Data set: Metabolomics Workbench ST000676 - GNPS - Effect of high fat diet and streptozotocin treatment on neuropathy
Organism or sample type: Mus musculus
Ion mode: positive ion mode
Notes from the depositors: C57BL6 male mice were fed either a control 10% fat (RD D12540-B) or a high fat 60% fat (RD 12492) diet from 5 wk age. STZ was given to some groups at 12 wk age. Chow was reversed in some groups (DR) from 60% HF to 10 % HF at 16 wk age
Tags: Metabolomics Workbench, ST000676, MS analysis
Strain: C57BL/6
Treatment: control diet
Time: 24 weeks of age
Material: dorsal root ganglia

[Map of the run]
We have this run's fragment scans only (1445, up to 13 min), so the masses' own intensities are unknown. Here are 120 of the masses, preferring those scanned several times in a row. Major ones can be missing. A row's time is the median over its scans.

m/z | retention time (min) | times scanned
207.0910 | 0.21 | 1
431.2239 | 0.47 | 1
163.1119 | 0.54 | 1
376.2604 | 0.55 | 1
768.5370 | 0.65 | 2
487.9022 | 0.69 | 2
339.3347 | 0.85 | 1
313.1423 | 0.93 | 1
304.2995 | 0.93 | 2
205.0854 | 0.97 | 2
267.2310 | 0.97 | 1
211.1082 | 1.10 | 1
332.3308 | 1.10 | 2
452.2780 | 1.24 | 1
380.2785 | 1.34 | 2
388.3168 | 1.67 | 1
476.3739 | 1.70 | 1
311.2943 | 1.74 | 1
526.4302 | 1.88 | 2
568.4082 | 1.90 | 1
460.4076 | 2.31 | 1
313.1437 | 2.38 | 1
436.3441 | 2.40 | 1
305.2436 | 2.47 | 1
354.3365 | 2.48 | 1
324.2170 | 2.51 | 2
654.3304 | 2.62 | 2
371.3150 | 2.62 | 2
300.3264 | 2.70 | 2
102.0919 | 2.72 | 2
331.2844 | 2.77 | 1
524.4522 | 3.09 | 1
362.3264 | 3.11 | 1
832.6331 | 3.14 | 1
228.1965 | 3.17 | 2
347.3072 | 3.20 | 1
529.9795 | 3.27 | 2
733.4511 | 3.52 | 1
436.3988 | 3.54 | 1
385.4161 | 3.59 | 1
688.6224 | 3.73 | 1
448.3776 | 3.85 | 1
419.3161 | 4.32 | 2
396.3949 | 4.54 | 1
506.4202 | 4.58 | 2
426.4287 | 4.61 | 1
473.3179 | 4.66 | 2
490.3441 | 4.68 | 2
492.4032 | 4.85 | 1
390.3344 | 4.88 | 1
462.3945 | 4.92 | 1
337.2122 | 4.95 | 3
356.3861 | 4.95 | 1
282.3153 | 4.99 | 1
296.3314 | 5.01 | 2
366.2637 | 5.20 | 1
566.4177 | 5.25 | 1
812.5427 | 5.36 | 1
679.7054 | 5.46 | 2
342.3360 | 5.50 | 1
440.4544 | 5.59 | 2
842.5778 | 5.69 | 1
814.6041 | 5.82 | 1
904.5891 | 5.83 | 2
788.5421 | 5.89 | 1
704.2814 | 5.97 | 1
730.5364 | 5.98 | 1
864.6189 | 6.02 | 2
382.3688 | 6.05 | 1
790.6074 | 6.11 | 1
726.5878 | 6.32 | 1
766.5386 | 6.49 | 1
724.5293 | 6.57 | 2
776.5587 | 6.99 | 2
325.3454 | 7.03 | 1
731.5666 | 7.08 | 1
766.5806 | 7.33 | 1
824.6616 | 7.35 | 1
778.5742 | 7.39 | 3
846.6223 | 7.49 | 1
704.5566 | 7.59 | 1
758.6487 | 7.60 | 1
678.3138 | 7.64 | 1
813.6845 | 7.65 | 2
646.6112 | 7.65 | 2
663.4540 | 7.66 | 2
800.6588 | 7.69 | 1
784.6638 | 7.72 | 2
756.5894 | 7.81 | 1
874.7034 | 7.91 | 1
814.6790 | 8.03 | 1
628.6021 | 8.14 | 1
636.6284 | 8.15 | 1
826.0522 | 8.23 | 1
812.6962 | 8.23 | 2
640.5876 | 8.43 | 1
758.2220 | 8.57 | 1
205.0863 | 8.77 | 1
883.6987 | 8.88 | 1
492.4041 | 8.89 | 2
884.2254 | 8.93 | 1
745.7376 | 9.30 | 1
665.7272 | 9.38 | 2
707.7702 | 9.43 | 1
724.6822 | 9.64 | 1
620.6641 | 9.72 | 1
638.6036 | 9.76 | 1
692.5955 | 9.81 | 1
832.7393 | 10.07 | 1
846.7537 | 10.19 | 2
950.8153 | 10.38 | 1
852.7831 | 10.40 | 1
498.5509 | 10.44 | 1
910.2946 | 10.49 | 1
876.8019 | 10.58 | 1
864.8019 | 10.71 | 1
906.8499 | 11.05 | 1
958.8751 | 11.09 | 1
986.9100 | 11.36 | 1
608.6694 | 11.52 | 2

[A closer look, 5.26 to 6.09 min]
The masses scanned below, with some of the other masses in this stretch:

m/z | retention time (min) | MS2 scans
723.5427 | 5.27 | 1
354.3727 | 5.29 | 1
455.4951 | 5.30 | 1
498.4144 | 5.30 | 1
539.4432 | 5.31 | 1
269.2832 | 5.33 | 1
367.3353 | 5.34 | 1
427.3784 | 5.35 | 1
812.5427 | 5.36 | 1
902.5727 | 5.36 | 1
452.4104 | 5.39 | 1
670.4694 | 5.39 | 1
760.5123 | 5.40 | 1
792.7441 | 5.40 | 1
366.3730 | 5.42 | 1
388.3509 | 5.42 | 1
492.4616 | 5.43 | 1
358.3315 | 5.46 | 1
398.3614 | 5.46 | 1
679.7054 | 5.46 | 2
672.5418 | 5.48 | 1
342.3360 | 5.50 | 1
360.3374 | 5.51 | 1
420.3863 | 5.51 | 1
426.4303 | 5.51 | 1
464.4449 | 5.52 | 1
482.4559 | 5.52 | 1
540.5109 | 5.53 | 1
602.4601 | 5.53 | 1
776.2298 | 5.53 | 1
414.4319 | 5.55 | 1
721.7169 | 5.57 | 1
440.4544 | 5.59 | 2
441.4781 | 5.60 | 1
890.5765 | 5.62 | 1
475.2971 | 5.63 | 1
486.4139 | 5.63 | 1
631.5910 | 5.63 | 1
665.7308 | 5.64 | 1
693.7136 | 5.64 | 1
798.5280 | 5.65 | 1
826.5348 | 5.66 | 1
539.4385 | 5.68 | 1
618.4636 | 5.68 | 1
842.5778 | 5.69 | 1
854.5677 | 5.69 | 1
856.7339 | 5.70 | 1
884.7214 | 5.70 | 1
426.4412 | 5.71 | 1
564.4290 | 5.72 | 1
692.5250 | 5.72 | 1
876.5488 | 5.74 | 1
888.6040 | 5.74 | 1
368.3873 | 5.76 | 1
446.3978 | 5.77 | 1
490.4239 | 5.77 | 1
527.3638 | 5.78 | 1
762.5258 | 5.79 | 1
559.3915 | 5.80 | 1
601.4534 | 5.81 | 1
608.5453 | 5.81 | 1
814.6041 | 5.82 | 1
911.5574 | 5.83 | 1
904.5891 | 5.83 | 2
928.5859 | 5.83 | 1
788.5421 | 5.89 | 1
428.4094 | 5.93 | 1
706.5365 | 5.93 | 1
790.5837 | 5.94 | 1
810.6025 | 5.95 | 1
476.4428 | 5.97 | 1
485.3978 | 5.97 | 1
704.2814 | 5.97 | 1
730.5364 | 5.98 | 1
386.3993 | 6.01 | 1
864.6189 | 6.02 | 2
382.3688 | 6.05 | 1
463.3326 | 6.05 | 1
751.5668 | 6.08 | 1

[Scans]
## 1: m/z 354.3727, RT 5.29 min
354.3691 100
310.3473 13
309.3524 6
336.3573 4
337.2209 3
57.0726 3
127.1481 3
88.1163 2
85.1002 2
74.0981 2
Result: Mass differences fit CH3NO to 309.3524. Formula candidates: C23H48NO+, score 0.55. Top candidate: [M+H]+ of C23H47NO. Assuming C23H48NO+: assigned product ions: 310.3473 C21H44N+, 309.3524 C22H45+, 127.1481 C9H19+, 85.1002 C6H13+.

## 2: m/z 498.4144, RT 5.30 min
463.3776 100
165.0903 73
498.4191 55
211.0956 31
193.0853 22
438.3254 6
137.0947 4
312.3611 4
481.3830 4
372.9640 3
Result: C29H56NO5+; most likely C29H52O5 as [M+NH4]+. No structure assigned. Estimated probability 0.98.
Annotated peaks:
  165.0903 C10H13O2+
  193.0853 C11H13O3+
  211.0956 C11H15O4+
  463.3776 C29H51O4+ loss of H2O + NH3
  498.4191 precursor

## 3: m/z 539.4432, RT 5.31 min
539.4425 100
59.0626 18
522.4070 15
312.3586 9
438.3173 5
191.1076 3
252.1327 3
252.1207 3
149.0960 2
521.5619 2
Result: Composition C31H59N2O5+; not identified further. This ion alone may not settle the call.

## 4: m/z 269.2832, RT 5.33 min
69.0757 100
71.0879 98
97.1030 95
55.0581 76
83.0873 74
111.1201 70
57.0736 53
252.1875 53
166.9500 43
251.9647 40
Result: Tentative composition C18H37O+. This scan alone may not settle the call.

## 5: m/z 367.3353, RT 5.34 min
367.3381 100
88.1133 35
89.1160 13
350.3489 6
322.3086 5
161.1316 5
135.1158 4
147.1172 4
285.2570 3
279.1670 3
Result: Tentative composition C27H43+. This ion alone may not settle the call.

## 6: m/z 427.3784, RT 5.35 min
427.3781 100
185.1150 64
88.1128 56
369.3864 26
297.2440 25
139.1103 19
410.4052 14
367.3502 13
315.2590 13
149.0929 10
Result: C26H51O4+; most likely C26H50O4 as [M+H]+. No structure assigned.

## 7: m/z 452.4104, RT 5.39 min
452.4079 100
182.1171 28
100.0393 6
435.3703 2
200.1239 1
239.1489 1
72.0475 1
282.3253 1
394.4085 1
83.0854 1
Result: C28H54NO3+; most likely C28H53NO3 as [M+H]+. No structure assigned. Estimated probability 0.78.
Annotated peaks:
  100.0393 C4H6NO2+
  182.1171 C10H16NO2+
  452.4079 precursor
Structure candidates for C28H53NO3 [M+H]+, most likely first:
  CCCCCCCCCCCCCCCCCCOC(=O)CCC(=O)NC1CCCCC1 (in silico) 0.21
  none of these 0.79

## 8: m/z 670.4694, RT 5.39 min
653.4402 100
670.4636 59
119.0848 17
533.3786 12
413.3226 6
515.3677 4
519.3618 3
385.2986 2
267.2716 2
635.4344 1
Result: C40H64NO7+; most likely C40H60O7 as [M+NH4]+. No structure assigned. Estimated probability 0.79.
Annotated peaks:
  119.0848 C9H11+
  653.4402 C40H61O7+ loss of NH3
  670.4636 precursor

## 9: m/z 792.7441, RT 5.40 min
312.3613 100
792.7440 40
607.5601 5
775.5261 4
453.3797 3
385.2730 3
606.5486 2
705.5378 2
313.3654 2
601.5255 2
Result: Tentative composition C50H98NO5+. This scan alone may not settle the call. Estimated probability 0.69.
Annotated peaks:
  312.3613 C21H46N+
  792.7440 precursor

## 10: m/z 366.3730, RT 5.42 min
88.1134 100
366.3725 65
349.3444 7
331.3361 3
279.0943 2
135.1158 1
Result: Composition C24H48NO+; not identified further. This scan alone may not settle the call.

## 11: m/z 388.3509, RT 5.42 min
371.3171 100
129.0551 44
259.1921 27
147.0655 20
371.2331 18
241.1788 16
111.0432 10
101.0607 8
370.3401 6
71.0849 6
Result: Small ions: 129.0551 C6H9O3+, 101.0607 C5H9O2+, 71.0849 C5H11+.

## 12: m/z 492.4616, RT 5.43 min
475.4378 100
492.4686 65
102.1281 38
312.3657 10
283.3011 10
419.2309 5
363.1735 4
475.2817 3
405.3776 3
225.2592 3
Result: Mass differences fit NH3 to 475.4378. Small ions: 102.1281 C6H16N+.

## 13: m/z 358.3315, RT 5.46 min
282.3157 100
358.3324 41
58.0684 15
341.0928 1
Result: Tentative composition C21H44NO3+. Estimated probability 0.69.
Annotated peaks:
  282.3157 C19H40N+ loss of C2H4O3
  358.3324 precursor

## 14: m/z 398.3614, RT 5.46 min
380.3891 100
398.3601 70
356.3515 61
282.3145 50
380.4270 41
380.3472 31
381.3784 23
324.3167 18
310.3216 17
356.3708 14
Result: Composition C24H48NO3+; not identified further. This scan alone may not settle the call.

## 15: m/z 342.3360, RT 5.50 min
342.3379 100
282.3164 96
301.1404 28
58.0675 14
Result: Tentative composition C21H44NO2+. Estimated probability 0.69.
Annotated peaks:
  282.3164 C19H40N+ loss of C2H4O2
  342.3379 precursor

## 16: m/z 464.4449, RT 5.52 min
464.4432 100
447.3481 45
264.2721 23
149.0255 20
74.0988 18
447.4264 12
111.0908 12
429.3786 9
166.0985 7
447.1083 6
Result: No confident match or formula.

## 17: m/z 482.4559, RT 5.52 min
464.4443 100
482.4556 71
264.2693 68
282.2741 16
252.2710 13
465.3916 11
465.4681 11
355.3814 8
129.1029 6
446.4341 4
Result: A weak lead: Cer 30:1;O2, C30H59NO3, [M+H]+. This scan alone may not settle the call. Estimated probability 0.58.
Annotated peaks:
  264.2693 C18H34N+
  446.4341 C30H56NO+ loss of 2 H2O
  464.4443 C30H58NO2+ loss of H2O
  482.4556 precursor

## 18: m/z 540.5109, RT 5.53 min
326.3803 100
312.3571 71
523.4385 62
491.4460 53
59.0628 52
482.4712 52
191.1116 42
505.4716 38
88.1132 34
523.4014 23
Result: Mass differences fit H2O + NH3 to 505.4716. Small ions: 88.1132 C5H14N+.

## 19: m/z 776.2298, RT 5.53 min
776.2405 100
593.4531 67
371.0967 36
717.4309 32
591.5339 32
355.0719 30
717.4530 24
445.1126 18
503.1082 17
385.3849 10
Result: Reads as siloxane background ion. This scan alone may not settle the call. Estimated probability 0.93.

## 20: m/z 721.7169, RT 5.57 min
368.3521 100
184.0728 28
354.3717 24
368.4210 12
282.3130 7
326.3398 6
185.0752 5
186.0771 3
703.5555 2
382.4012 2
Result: Formula candidates: C46H93N2O3+, score 0.28.

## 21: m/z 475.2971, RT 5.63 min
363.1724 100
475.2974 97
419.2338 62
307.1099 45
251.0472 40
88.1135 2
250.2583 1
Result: [M+H]+ of C28H43O4P; best candidate, uncertain: bis(2,4-ditert-butylphenyl) hydrogen phosphate, CC(C)(C)c1ccc(OP(=O)(O)Oc2ccc(C(C)(C)C)cc2C(C)(C)C)c(C(C)(C)C)c1. Estimated probability 0.59. Class: Organic phosphoric acids and derivatives.
Annotated peaks:
  307.1099 C16H20O4P+
  363.1724 C20H28O4P+
  419.2338 C24H36O4P+ loss of C4H8
  475.2974 precursor
Structure candidates for C28H43O4P [M+H]+, most likely first:
  bis(2,4-ditert-butylphenyl) hydrogen phosphate, CC(C)(C)c1ccc(OP(=O)(O)Oc2ccc(C(C)(C)C)cc2C(C)(C)C)c(C(C)(C)C)c1 0.59
  none of these 0.41

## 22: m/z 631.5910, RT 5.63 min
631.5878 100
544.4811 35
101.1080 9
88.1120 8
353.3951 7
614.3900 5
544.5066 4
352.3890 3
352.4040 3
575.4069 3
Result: Small ions: 101.1080 C5H13N2+, 88.1120 C5H14N+.

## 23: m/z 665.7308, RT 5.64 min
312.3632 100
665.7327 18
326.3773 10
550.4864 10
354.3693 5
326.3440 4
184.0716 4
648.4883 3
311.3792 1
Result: Formula candidates: C44H93N2O+, score 0.18.

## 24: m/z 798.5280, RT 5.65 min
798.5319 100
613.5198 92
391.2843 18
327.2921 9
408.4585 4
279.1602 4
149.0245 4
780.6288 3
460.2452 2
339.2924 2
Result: Fragments are those of a phosphatidylserine. Mass fits PS 37:4, C43H76NO10P, as [M+H]+. Only the total of carbons and double bonds is known.
Annotated peaks:
  279.1602 C16H23O4+
  327.2921 C23H37N+•
  391.2843 C24H39O4+
  408.4585 C28H58N+
  613.5198 C40H69O4+
  798.5319 precursor

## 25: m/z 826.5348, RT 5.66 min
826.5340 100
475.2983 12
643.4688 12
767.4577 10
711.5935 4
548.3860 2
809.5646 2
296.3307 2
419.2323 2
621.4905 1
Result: C46H78NNaO8P+; most likely C46H78NO8P as [M+Na]+. No structure assigned. Estimated probability 0.93. Class: Glycerophospholipids.
Annotated peaks:
  296.3307 C20H42N+
  475.2983 C28H44O4P+
  767.4577 C43H69NaO8P+ loss of C3H9N
  826.5340 precursor

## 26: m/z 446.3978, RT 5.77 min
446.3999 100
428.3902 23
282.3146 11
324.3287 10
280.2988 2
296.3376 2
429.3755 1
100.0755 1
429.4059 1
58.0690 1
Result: Composition C29H52NO2+; not identified further. Estimated probability 0.99.
Annotated peaks:
  100.0755 C5H10NO+
  280.2988 C19H38N+
  282.3146 C19H40N+
  428.3902 C29H50NO+ loss of H2O
  429.3755 C29H49O2+ loss of NH3
  446.3999 precursor

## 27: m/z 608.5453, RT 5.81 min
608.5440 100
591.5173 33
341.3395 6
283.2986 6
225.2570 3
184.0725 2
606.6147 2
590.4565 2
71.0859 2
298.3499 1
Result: C34H74NO7+; most likely C34H70O7 as [M+NH4]+. No structure assigned. Estimated probability 0.92. Class: Organooxygen compounds.
Annotated peaks:
  71.0859 C5H11+
  225.2570 C16H33+
  283.2986 C19H39O+
  591.5173 C34H71O7+ loss of NH3
  608.5440 precursor
Structure candidates for C34H70O7 [M+NH4]+, most likely first:
  CCCCCCCCCCCCCCCCOCC(C)OCC(C)OCC(C)OCC(C)OCC(C)OCC(C)O (in silico) 0.21
  none of these 0.79

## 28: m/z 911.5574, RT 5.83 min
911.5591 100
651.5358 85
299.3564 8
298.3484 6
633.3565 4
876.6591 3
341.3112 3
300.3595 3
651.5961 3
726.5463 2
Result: Tentative composition C49H84O13P+. This ion alone may not settle the call. Estimated probability 0.57.

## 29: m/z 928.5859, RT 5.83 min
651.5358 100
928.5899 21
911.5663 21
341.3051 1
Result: A weak lead: PI 40:6, C49H83O13P, [M+NH4]+. Estimated probability 0.58.
Annotated peaks:
  911.5663 C49H84O13P+ loss of NH3
  928.5899 precursor

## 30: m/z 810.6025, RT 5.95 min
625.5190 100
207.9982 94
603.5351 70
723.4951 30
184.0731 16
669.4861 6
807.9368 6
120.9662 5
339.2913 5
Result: C46H85NO8P+; most likely C46H84NO8P as [M+H]+. No structure assigned. Estimated probability 0.72.
Annotated peaks:
  184.0731 C5H15NO4P+
  603.5351 C39H71O4+
  669.4861 C38H70O7P+
  723.4951 C41H72O8P+ loss of C5H13N

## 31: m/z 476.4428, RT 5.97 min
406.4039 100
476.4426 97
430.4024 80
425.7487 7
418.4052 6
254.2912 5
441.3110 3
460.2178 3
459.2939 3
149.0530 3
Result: Mass differences fit C2H6O to 430.4024. Formula candidates: C31H58NO2+, score 0.43.

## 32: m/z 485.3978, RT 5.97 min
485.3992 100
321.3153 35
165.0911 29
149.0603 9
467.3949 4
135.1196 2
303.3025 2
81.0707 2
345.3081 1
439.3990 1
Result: Tentative composition C32H53O3+. Estimated probability 0.66.
Annotated peaks:
  81.0707 C6H9+
  149.0603 C9H9O2+
  165.0911 C10H13O2+
  303.3025 C22H39+
  321.3153 C22H41O+
  485.3992 precursor

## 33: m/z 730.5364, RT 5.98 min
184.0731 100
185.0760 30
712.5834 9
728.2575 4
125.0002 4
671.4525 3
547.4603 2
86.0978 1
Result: Fragments are those of a phosphatidylcholine. Mass fits PC 32:2, C40H76NO8P, as [M+H]+.
Annotated peaks:
  125.0002 C2H6O4P+
  184.0731 C5H15NO4P+

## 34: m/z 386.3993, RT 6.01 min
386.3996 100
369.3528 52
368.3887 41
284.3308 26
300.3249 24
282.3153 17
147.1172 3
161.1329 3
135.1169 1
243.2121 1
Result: Composition C24H52NO2+; not identified further. Estimated probability 0.99.
Annotated peaks:
  282.3153 C19H40N+
  284.3308 C19H42N+
  300.3249 C19H42NO+ loss of C5H10O
  368.3887 C24H50NO+ loss of H2O
  386.3996 precursor

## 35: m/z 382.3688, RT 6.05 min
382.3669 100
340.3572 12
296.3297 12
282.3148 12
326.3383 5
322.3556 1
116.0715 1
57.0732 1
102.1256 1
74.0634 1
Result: Composition C24H48NO2+; not identified further. Estimated probability 1.00.
Annotated peaks:
  116.0715 C5H10NO2+
  282.3148 C19H40N+
  296.3297 C20H42N+ loss of C4H6O2
  340.3572 C22H46NO+ loss of C2H2O
  382.3669 precursor

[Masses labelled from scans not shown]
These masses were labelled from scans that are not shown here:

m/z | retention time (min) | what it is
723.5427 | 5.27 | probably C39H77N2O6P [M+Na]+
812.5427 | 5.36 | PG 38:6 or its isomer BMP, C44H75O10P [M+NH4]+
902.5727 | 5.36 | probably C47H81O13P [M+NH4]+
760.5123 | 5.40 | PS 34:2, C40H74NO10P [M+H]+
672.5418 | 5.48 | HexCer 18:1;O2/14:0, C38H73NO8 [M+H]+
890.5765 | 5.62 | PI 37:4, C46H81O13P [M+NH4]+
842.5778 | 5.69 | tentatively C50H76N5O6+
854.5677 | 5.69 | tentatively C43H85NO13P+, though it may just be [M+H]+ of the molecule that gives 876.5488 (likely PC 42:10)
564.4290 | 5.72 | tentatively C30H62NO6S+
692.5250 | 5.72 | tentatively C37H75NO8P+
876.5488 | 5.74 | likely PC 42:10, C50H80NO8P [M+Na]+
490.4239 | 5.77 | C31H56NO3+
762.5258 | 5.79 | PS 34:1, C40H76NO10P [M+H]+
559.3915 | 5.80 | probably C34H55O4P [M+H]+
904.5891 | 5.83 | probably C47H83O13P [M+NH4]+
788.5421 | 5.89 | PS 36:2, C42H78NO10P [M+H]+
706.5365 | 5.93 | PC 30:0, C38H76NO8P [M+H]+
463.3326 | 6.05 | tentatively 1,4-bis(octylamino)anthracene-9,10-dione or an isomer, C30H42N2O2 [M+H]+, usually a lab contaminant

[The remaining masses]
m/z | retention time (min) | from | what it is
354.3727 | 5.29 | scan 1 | unlabelled
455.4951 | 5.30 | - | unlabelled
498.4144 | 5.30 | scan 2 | probably C29H52O5 [M+NH4]+
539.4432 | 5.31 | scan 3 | probably C31H59N2O5+
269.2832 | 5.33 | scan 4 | tentatively C18H37O+
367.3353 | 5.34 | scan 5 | tentatively C27H43+
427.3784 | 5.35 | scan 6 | probably C26H50O4 [M+H]+
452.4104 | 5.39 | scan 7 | probably C28H53NO3 [M+H]+
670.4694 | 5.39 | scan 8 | probably C40H60O7 [M+NH4]+
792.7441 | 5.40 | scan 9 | tentatively C50H98NO5+
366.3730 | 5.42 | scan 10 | probably C24H48NO+
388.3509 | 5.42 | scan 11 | unlabelled
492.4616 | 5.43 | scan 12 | unlabelled
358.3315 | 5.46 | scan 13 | tentatively C21H44NO3+
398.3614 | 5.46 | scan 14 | probably C24H48NO3+
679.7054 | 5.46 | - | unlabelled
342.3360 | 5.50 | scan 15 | tentatively C21H44NO2+
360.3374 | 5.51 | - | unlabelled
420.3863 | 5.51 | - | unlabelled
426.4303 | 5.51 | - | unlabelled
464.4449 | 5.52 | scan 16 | unlabelled
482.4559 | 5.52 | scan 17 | tentatively Cer 30:1;O2, C30H59NO3 [M+H]+
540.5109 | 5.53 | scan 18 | unlabelled
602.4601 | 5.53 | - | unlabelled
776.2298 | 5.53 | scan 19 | probably a siloxane background ion
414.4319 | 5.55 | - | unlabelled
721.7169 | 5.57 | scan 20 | unlabelled
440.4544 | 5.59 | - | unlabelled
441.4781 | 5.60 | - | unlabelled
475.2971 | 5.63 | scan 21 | tentatively bis(2,4-ditert-butylphenyl) hydrogen phosphate, C28H43O4P [M+H]+, usually a lab contaminant
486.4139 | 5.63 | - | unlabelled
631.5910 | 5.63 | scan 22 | unlabelled
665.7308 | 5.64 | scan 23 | unlabelled
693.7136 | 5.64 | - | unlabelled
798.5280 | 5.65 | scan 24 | PS 37:4, C43H76NO10P [M+H]+
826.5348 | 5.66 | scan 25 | probably C46H78NO8P [M+Na]+
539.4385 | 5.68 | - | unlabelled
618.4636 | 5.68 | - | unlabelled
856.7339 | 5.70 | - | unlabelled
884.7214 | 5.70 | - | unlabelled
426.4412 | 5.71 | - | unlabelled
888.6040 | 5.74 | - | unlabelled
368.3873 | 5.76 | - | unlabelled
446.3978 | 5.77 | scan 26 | C29H52NO2+
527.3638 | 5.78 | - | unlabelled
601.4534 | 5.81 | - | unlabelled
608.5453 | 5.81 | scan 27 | probably C34H70O7 [M+NH4]+
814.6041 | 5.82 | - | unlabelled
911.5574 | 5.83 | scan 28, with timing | probably [M+H]+ of the molecule that gives 928.5859 (tentatively PI 40:6)
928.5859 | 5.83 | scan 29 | tentatively PI 40:6, C49H83O13P [M+NH4]+
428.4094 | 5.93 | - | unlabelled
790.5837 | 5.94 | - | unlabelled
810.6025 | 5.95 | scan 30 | probably C46H84NO8P [M+H]+
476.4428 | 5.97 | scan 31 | unlabelled
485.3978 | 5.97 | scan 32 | tentatively C32H53O3+
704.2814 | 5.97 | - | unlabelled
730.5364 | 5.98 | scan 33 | PC 32:2, C40H76NO8P [M+H]+
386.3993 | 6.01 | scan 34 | C24H52NO2+
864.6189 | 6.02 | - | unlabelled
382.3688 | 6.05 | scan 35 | C24H48NO2+
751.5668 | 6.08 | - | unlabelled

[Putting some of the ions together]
- At 5.83 min, 2 masses probably come from one molecule, tentatively PI 40:6 (C49H83O13P): 928.5859 [M+NH4]+ and 911.5574 [M+H]+.